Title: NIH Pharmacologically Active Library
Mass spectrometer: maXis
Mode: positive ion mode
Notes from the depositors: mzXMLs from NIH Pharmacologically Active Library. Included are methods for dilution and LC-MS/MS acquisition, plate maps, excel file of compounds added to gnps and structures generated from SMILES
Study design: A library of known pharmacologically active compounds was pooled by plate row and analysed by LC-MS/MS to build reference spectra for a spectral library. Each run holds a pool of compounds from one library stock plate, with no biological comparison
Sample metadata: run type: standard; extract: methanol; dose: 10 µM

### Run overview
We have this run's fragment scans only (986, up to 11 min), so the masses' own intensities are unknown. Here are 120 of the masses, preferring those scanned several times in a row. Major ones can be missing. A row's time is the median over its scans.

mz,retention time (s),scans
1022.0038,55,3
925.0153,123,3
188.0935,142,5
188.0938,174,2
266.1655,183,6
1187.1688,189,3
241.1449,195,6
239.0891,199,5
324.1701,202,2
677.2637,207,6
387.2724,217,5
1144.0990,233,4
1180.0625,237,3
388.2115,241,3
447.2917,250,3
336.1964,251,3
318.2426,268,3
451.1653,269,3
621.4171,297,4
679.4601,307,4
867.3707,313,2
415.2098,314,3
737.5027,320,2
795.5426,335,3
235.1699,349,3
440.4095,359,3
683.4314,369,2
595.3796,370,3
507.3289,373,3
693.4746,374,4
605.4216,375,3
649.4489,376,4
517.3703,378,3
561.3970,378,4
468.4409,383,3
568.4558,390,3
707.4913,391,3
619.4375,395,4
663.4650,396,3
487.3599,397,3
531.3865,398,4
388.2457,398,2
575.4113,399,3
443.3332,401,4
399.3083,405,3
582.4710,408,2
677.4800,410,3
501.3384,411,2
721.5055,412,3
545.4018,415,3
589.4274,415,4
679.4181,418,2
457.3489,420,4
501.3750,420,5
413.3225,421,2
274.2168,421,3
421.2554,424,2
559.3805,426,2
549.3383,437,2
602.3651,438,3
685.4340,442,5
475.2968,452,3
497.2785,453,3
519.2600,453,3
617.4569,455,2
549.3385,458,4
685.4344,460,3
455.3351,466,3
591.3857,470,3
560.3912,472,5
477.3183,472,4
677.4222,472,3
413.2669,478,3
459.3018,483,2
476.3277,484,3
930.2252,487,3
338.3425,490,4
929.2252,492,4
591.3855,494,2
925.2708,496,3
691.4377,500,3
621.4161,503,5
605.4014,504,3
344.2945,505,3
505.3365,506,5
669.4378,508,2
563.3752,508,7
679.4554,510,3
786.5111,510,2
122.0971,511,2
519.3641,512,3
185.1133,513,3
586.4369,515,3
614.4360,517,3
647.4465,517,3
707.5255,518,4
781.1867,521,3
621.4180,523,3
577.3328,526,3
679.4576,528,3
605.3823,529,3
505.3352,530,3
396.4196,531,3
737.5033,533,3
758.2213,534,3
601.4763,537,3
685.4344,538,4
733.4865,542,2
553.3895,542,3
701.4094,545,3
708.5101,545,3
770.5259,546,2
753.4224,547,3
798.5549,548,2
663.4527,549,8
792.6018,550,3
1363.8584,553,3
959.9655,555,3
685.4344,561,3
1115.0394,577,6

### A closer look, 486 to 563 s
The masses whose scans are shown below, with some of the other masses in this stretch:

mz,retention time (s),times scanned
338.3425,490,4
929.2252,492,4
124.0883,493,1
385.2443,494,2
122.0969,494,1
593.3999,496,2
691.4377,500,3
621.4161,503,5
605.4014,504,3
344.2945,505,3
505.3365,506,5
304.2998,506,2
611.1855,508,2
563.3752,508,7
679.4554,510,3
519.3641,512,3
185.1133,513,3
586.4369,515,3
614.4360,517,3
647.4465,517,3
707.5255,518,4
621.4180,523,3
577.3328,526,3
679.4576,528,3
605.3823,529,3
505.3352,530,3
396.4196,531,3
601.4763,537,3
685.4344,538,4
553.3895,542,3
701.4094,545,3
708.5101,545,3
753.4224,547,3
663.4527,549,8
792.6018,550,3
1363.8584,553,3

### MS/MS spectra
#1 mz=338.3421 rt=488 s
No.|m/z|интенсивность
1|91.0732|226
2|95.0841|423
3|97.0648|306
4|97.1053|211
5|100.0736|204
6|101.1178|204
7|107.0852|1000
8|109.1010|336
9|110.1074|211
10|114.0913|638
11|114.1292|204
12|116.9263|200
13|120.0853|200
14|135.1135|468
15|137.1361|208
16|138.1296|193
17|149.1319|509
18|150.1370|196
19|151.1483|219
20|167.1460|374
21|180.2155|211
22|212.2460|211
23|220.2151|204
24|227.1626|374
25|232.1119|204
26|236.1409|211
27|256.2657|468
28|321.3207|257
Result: Ion formula probably C22H44NO+. Some main peaks are unassigned, so the spectrum may be mixed.

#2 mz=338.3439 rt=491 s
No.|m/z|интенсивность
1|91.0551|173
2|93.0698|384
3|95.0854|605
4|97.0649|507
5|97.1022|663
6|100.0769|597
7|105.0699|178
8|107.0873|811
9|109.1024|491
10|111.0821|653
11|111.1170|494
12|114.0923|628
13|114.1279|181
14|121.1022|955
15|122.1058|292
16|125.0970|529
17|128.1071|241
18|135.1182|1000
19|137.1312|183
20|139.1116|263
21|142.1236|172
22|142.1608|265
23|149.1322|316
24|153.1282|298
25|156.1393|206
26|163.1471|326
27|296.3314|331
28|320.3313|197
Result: A weak lead: FA 22:1 amide, C22H43NO, [M+H]+. Estimated probability 0.50.
Peak assignments: m/z 91.0551 C7H7+ | m/z 93.0698 C7H9+ | m/z 95.0854 C7H11+ | m/z 97.0649 C6H9O+ | m/z 97.1022 C7H13+ | m/z 100.0769 C5H10NO+ | m/z 105.0699 C8H9+ | m/z 109.1024 C8H13+ | m/z 111.1170 C8H15+ | m/z 114.0923 C6H12NO+ | m/z 114.1279 C7H16N+ | m/z 121.1022 C9H13+ | m/z 125.0970 C8H13O+ | m/z 128.1071 C7H14NO+ | m/z 135.1182 C10H15+ | m/z 137.1312 C10H17+ | m/z 139.1116 C9H15O+ | m/z 142.1236 C8H16NO+ | m/z 149.1322 C11H17+ | m/z 153.1282 C10H17O+ | m/z 156.1393 C9H18NO+ | m/z 163.1471 C12H19+ | m/z 296.3314 C20H42N+ loss of C2H2O | m/z 320.3313 C22H42N+ loss of H2O

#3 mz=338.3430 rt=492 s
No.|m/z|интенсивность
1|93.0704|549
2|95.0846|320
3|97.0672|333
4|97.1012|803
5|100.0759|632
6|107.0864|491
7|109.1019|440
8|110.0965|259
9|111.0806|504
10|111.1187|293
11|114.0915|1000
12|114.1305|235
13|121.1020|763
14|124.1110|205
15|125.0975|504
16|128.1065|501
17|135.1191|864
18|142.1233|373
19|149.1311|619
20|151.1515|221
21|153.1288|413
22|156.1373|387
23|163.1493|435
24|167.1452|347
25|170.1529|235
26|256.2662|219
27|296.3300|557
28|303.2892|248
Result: Ion C22H44NO+, likely [M+H]+ of C22H43NO; structure open. Estimated probability 0.94.
Peak assignments: m/z 93.0704 C7H9+ | m/z 95.0846 C7H11+ | m/z 97.1012 C7H13+ | m/z 100.0759 C5H10NO+ | m/z 107.0864 C8H11+ | m/z 109.1019 C8H13+ | m/z 110.0965 C7H12N+ | m/z 111.0806 C7H11O+ | m/z 114.0915 C6H12NO+ | m/z 121.1020 C9H13+ | m/z 124.1110 C8H14N+ | m/z 125.0975 C8H13O+ | m/z 128.1065 C7H14NO+ | m/z 142.1233 C8H16NO+ | m/z 149.1311 C11H17+ | m/z 153.1288 C10H17O+ | m/z 156.1373 C9H18NO+ | m/z 163.1493 C12H19+ | m/z 170.1529 C10H20NO+ | m/z 296.3300 C20H42N+ loss of C2H2O

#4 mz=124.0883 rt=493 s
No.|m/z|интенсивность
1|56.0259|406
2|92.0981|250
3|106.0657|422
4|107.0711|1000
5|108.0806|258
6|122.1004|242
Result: Ion formula probably C6H10N3+. A better scan would help confirm this. Some main peaks are unassigned, so the spectrum may be mixed.

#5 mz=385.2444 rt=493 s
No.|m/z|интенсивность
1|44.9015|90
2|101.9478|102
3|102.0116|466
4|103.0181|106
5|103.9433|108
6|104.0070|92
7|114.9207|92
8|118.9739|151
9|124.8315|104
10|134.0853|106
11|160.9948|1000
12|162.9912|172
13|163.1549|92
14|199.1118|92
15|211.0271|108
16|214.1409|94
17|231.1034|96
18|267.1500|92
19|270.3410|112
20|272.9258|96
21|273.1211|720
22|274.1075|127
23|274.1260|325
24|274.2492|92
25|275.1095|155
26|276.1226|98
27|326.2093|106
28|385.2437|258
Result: Ion C19H37N4S2+, likely [M+H]+ of C19H36N4S2; structure open. A better scan would help confirm this. Estimated probability 0.76.
Possible structures for C19H36N4S2 [M+H]+ (probability): 4,6-bis(octylsulfanyl)-1,3,5-triazin-2-amine, CCCCCCCCSc1nc(N)nc(SCCCCCCCC)n1, p=0.17 | 6-(dioctylamino)-1H-1,3,5-triazine-2,4-dithione, CCCCCCCCN(CCCCCCCC)c1nc(=S)[nH]c(=S)[nH]1, p=0.06 | CCCCC(CC)CSc1nc(N)nc(SCC(CC)CCCC)n1 (in silico), p=0.05 | not listed, p=0.72
Peak assignments: m/z 101.9478 C2NS2+ | m/z 118.9739 C2H3N2S2+ | m/z 273.1211 C11H21N4S2+ | m/z 385.2437 precursor

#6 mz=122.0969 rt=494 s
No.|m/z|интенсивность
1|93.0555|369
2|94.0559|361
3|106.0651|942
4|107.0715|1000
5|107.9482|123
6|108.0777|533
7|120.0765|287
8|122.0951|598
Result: Ion C8H12N+, likely [M+H]+ of C8H11N; structure open. A better scan would help confirm this. Estimated probability 0.73.
Possible structures for C8H11N [M+H]+ (probability): N,N-Dimethylaniline, CN(C)c1ccccc1, p=0.26 | 2,4,6-Trimethylpyridine, Cc1cc(C)nc(C)c1, p=0.08 | not listed, p=0.66
Peak assignments: m/z 106.0651 C7H8N+ loss of CH4 | m/z 122.0951 precursor

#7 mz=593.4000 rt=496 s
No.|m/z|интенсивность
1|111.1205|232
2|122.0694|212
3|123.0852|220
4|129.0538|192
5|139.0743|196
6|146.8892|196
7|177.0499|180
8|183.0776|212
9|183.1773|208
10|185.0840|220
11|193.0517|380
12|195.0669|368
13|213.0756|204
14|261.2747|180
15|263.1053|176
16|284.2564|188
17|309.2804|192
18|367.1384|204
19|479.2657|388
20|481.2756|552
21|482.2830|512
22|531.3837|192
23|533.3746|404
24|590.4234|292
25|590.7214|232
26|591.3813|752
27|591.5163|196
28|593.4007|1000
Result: Ion formula probably C32H58NaO8+. A better scan would help confirm this.

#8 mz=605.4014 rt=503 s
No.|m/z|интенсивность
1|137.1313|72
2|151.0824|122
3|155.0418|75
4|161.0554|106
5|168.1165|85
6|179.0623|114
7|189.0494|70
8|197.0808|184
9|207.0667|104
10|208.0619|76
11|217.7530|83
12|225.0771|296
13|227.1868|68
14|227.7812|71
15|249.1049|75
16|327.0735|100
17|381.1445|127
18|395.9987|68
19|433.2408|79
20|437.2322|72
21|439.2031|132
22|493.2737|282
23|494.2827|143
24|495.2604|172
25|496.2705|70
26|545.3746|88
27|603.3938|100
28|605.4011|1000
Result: Ion formula probably C33H58NaO8+. Another ion of the same compound would help confirm this.

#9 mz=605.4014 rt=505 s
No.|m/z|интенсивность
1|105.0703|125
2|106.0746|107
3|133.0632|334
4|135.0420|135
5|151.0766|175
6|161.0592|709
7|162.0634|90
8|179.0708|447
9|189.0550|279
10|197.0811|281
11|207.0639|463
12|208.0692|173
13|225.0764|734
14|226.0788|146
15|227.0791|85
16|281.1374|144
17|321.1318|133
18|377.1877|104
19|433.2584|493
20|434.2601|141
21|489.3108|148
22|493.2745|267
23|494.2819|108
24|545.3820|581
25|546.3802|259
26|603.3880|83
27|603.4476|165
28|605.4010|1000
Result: Ion formula probably C33H58NaO8+. Estimated probability 0.67.
Peak assignments: m/z 105.0703 C8H9+ | m/z 151.0766 C9H11O2+ | m/z 161.0592 C10H9O2+ | m/z 179.0708 C10H11O3+ | m/z 189.0550 C11H9O3+ | m/z 197.0811 C10H13O4+ | m/z 225.0764 C11H13O5+ | m/z 433.2584 C23H38NaO6+ | m/z 493.2745 C25H42NaO8+ | m/z 605.4010 precursor

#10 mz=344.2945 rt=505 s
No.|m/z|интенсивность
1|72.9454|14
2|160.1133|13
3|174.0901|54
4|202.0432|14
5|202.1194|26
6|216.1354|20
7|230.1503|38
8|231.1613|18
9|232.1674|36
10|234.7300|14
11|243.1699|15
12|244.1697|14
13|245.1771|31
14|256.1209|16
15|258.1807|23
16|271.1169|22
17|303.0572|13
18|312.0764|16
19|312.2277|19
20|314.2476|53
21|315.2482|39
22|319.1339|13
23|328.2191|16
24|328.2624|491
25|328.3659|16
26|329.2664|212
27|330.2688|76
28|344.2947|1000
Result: Ion formula probably C23H38NO+. A better scan would help confirm this. Estimated probability 0.74.
Peak assignments: m/z 174.0901 C11H12NO+ | m/z 216.1354 C14H18NO+ | m/z 232.1674 C15H22NO+ | m/z 314.2476 C21H32NO+ loss of C2H6 | m/z 328.2624 C22H34NO+ loss of CH4 | m/z 344.2947 precursor

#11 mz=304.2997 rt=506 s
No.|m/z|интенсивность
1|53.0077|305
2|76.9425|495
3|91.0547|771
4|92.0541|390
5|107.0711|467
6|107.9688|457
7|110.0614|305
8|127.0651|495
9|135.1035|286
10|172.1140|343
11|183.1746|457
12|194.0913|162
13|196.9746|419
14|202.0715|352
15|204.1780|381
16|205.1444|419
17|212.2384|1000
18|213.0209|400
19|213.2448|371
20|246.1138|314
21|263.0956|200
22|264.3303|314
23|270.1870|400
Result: Ion formula probably C21H38N+. Some main peaks are unassigned, so the spectrum may be mixed.

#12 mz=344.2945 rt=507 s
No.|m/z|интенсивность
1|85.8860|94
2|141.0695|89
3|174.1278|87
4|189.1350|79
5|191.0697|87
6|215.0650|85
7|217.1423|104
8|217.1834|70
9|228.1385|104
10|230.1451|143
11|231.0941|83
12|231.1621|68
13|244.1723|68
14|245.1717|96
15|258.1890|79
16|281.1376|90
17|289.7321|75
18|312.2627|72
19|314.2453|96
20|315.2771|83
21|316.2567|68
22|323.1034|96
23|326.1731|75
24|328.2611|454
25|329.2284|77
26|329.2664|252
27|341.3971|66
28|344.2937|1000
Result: Ion formula probably C23H38NO+. A better scan would help confirm this.

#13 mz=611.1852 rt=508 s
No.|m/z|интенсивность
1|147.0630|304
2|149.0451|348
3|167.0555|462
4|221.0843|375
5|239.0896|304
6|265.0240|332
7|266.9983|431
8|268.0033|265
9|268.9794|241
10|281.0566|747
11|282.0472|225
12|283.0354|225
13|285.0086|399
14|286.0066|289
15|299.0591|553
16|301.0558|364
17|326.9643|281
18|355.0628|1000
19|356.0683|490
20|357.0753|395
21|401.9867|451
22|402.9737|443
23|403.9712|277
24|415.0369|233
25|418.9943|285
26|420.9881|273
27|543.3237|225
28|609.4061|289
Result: Ion formula probably C27H32NO15+. What was isolated is the M+1 isotope of that ion. Estimated probability 0.53.

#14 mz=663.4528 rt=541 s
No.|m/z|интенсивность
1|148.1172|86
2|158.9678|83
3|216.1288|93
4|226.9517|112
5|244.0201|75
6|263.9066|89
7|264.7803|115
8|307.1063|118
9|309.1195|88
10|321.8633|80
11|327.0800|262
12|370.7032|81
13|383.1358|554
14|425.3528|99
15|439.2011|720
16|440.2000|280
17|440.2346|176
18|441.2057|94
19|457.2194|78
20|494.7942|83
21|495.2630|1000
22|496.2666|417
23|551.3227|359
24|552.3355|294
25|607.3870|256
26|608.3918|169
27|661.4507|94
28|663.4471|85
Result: The ion is C42H64O4P+. Estimated probability 0.99.
Possible structures for C42H63O4P [M+H]+ (probability): Tris(2,4-di-tert-butylphenyl)phosphate, CC(C)(C)c1ccc(OP(=O)(Oc2ccc(C(C)(C)C)cc2C(C)(C)C)Oc2ccc(C(C)(C)C)cc2C(C)(C)C)c(C(C)(C)C)c1, p=0.22 | not listed, p=0.78
Peak assignments: m/z 307.1063 C16H20O4P+ | m/z 383.1358 C22H24O4P+ | m/z 439.2011 C26H32O4P+ | m/z 495.2630 C30H40O4P+ | m/z 551.3227 C34H48O4P+ | m/z 607.3870 C38H56O4P+ loss of C4H8 | m/z 663.4471 precursor

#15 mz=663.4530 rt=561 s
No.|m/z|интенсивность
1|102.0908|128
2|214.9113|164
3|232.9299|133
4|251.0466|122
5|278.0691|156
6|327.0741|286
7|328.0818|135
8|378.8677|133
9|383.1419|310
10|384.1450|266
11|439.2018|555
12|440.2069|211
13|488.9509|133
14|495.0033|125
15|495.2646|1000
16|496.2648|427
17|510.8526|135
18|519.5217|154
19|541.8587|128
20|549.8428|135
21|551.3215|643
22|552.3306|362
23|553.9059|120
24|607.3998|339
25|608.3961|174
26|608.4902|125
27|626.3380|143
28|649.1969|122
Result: The ion is C42H64O4P+. Estimated probability 0.98.
Possible structures for C42H63O4P [M+H]+ (probability): Tris(2,4-di-tert-butylphenyl)phosphate, CC(C)(C)c1ccc(OP(=O)(Oc2ccc(C(C)(C)C)cc2C(C)(C)C)Oc2ccc(C(C)(C)C)cc2C(C)(C)C)c(C(C)(C)C)c1, p=0.23 | tris(2,6-ditert-butylphenyl) phosphate, CC(C)(C)c1cccc(C(C)(C)C)c1OP(=O)(Oc1c(C(C)(C)C)cccc1C(C)(C)C)Oc1c(C(C)(C)C)cccc1C(C)(C)C, p=0.04 | not listed, p=0.73
Peak assignments: m/z 327.0741 C18H16O4P+ | m/z 383.1419 C22H24O4P+ | m/z 439.2018 C26H32O4P+ | m/z 495.2646 C30H40O4P+ | m/z 551.3215 C34H48O4P+

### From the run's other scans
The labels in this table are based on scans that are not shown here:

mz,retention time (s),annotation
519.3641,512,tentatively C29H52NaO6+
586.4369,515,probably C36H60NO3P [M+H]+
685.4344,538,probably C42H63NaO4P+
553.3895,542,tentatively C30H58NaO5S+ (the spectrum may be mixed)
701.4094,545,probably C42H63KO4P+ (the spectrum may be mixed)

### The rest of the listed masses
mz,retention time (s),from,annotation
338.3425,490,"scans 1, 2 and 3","tentatively FA 22:1 amide, C22H43NO [M+H]+, usually a lab contaminant"
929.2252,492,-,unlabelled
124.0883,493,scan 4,tentatively C6H10N3+ (the spectrum may be mixed)
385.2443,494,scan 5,probably C19H36N4S2 [M+H]+
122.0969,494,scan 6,probably C8H11N [M+H]+
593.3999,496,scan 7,tentatively C32H58NaO8+
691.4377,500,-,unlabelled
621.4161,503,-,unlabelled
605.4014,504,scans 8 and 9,tentatively C33H58NaO8+
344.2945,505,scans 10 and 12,tentatively C23H38NO+
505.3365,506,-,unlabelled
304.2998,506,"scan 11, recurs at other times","tentatively C21H38N+ (the spectrum may be mixed) (perhaps background, or a peak's tail)"
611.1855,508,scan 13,perhaps an isotope peak of C27H32NO15+
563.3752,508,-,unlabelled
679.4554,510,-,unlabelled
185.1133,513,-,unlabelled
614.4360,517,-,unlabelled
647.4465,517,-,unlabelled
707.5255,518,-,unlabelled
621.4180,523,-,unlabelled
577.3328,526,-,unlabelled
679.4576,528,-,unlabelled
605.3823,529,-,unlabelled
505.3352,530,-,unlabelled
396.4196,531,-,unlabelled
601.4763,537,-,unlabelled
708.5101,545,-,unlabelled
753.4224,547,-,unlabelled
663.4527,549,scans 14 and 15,C42H64O4P+
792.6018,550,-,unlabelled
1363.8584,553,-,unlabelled